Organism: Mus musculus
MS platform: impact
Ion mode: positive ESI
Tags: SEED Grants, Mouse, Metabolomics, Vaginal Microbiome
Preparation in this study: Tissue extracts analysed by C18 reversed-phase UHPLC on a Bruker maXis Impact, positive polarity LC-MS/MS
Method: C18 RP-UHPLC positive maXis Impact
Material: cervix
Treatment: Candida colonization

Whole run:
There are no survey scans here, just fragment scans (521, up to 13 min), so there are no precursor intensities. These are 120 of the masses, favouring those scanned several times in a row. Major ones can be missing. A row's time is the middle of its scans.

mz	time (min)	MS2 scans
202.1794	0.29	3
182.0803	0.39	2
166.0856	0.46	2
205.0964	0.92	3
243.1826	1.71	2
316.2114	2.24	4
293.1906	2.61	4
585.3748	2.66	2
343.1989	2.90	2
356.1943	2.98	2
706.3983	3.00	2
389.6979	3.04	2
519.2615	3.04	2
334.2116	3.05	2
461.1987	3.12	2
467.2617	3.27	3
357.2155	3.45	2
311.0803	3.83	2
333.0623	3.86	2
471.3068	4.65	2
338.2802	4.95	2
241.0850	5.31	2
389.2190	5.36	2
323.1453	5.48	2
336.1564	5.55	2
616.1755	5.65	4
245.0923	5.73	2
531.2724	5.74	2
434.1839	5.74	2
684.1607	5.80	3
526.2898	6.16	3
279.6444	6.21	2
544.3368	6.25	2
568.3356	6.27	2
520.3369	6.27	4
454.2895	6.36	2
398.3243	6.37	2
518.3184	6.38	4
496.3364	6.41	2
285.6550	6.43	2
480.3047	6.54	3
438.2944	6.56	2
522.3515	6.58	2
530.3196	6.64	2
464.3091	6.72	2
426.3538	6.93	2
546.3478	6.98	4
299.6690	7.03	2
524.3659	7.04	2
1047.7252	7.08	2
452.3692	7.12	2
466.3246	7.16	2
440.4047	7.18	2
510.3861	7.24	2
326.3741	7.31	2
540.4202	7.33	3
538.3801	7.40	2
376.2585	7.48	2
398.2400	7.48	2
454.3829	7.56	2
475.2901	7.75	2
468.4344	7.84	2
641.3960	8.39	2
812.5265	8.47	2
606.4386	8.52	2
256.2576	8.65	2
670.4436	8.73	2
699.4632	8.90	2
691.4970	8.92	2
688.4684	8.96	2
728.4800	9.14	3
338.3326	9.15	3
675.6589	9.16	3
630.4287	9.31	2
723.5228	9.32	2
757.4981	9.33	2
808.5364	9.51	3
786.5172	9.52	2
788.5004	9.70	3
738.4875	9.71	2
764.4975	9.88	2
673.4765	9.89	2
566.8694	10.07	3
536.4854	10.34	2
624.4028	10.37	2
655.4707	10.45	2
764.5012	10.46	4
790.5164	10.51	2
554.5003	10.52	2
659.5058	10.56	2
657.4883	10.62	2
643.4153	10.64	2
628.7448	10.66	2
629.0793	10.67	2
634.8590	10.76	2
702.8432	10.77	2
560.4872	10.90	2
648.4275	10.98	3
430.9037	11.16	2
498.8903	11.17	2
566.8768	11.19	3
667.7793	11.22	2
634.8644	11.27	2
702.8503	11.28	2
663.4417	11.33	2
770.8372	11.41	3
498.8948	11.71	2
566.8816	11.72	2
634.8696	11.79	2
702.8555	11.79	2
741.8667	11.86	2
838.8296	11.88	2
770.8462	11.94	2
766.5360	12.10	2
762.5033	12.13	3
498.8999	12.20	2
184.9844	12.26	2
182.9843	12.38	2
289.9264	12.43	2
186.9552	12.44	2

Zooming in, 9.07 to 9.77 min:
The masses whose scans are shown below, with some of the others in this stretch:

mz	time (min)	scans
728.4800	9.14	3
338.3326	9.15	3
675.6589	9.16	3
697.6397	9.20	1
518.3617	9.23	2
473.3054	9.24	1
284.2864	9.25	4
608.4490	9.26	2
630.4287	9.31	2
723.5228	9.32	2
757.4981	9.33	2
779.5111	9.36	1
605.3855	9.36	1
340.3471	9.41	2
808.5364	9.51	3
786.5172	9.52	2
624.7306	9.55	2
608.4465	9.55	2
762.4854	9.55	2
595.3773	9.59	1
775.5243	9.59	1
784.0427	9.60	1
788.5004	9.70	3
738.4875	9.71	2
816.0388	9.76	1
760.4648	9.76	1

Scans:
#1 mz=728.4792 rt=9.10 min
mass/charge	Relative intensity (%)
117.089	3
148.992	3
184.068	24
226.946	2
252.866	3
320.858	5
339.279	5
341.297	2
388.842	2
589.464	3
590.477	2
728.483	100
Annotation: Tentative composition C39H71NO9P+. A better scan would help confirm this.

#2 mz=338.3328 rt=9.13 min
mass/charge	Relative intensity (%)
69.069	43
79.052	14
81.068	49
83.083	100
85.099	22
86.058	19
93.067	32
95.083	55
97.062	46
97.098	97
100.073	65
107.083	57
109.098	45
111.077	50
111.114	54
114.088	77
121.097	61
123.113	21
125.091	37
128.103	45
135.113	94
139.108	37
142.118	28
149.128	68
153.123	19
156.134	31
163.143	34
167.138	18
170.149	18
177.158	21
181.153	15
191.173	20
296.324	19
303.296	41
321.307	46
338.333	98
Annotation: Mass differences fit NH3 to 321.307, H2O + NH3 to 303.296, C2H2O to 296.324. By mass alone: 86.058 C4H8NO+, 85.099 C6H13+, 83.083 C6H11+, 69.069 C5H9+.

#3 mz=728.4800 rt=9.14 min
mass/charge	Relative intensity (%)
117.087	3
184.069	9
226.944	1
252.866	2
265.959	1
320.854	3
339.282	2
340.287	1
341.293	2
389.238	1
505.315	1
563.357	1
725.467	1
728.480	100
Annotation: Tentative composition C39H71NO9P+. A better scan would help confirm this.

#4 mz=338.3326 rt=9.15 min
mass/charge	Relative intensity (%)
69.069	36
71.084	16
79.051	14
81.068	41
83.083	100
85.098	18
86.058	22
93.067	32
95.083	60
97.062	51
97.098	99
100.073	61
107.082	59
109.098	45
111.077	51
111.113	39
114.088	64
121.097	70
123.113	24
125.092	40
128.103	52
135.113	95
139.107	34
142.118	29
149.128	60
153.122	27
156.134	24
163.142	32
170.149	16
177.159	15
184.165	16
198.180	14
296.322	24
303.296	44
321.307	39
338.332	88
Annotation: Mass differences fit NH3 to 321.307, H2O + NH3 to 303.296, C2H2O to 296.322. By mass alone: 86.058 C4H8NO+, 83.083 C6H11+, 71.084 C5H11+, 69.069 C5H9+.

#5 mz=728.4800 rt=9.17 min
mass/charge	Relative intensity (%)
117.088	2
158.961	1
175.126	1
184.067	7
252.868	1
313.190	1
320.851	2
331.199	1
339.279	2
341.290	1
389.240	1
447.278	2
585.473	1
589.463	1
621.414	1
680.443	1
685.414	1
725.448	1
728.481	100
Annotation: Tentative composition C39H71NO9P+. A better scan would help confirm this.

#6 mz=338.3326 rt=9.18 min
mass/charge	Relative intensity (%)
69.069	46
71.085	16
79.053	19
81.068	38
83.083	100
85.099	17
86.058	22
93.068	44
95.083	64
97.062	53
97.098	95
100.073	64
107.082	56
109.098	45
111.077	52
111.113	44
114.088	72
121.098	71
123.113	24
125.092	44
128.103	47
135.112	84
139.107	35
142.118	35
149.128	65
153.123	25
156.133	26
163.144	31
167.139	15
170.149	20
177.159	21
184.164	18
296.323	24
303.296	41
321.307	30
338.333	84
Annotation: Mass differences fit NH3 to 321.307, H2O + NH3 to 303.296, C2H2O to 296.323. By mass alone: 86.058 C4H8NO+, 85.099 C6H13+, 83.083 C6H11+, 71.085 C5H11+, 69.069 C5H9+.

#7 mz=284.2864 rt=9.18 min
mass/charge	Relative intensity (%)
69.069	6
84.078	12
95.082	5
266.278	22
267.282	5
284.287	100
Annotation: By mass alone: 84.078 C5H10N+, 69.069 C5H9+.

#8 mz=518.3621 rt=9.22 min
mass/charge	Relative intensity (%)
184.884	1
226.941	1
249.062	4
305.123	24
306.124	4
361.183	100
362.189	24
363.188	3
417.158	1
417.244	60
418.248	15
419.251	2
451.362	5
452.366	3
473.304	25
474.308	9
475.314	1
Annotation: Tentative formulas, best first: C27H52NO8+, score 0.09. Mass differences fit C2H7N to 473.304.

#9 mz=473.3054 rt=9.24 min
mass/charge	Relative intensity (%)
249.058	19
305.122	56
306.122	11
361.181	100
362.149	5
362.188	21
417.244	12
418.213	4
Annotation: Tentative formulas, best first: C25H45O8+, score 0.14. Mass differences fit C4H8 to 417.244.

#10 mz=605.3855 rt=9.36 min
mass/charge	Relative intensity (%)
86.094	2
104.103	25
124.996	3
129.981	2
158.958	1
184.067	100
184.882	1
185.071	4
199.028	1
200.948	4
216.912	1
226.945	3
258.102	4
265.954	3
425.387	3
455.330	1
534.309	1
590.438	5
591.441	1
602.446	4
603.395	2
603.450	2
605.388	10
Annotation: Tentative composition C30H58N2O8P+. A better scan would help confirm this. Much of the strong signal is not assigned to this ion.

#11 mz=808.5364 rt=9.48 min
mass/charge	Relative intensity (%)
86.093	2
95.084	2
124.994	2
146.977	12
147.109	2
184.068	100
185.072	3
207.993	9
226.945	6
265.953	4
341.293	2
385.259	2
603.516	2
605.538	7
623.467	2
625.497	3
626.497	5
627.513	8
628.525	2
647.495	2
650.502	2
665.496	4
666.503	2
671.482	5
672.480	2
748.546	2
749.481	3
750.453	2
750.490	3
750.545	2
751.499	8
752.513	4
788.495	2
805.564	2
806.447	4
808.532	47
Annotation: Tentative composition C45H79NO9P+. A better scan would help confirm this.

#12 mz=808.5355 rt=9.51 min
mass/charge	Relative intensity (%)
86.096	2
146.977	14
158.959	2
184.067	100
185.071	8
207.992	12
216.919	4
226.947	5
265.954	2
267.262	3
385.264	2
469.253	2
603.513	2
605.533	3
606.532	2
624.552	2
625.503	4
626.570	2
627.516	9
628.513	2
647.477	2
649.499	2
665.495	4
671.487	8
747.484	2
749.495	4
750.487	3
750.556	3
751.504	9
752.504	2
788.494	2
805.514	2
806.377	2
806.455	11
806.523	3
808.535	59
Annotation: Tentative composition C45H79NO9P+. A better scan would help confirm this.

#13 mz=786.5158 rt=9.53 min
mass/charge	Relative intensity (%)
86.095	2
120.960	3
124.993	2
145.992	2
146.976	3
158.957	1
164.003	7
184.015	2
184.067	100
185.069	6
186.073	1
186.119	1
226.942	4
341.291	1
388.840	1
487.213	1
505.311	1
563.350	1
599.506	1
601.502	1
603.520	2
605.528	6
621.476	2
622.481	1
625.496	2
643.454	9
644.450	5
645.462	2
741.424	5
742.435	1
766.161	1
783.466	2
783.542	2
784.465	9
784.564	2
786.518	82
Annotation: Tentative composition C42H77NO10P+. A better scan would help confirm this.

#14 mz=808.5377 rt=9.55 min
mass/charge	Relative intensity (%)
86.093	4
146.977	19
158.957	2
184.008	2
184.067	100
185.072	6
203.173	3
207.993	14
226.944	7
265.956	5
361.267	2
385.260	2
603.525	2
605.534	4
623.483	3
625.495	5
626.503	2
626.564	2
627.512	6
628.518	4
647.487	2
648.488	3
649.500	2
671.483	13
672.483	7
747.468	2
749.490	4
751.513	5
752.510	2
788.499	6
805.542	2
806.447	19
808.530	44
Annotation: Tentative composition C45H79NO9P+. A better scan would help confirm this.

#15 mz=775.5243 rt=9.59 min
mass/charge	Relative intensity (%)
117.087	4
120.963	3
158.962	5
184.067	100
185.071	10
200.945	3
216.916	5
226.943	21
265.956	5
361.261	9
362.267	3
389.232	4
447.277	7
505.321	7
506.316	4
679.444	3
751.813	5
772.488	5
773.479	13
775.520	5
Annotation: Tentative composition C45H76O8P+. This ion alone may not settle the call. Much of the strong signal is not assigned to this ion.

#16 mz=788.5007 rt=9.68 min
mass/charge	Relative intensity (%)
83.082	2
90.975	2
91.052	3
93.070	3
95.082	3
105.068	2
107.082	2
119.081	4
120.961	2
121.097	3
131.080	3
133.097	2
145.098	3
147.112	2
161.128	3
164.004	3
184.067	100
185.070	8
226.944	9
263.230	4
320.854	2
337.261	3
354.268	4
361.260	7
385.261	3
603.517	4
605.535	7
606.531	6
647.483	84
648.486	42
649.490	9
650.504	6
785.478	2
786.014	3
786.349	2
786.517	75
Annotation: Tentative composition C41H75NO11P+.

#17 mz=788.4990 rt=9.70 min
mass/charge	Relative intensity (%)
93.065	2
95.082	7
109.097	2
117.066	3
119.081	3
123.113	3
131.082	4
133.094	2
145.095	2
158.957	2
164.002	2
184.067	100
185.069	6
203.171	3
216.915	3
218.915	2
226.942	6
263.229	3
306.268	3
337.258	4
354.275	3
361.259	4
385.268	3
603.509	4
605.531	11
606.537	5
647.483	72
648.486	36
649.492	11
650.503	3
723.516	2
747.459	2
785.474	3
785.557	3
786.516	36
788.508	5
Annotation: Tentative composition C41H75NO11P+.

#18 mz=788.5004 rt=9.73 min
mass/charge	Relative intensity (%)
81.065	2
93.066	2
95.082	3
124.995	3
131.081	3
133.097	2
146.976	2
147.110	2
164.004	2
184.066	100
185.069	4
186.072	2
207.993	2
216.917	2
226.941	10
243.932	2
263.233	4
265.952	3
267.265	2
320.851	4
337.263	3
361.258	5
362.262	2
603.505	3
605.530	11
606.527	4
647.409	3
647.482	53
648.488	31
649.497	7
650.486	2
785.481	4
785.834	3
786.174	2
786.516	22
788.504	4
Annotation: Tentative composition C41H75NO11P+.

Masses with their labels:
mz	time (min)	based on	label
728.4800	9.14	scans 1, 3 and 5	tentatively C39H71NO9P+
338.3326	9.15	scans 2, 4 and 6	unknown
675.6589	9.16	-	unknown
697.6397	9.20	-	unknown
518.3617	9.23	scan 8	unknown
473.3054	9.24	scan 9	unknown
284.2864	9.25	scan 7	unknown
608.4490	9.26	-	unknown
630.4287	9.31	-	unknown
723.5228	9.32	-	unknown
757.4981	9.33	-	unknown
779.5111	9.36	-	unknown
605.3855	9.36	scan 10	tentatively C30H58N2O8P+ (the spectrum may be mixed)
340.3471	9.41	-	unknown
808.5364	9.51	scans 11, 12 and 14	tentatively C45H79NO9P+
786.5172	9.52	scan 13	tentatively C42H77NO10P+
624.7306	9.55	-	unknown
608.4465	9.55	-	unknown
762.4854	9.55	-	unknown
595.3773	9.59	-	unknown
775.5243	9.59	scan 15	tentatively C45H76O8P+ (the spectrum may be mixed)
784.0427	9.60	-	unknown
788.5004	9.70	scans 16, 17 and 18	tentatively C41H75NO11P+
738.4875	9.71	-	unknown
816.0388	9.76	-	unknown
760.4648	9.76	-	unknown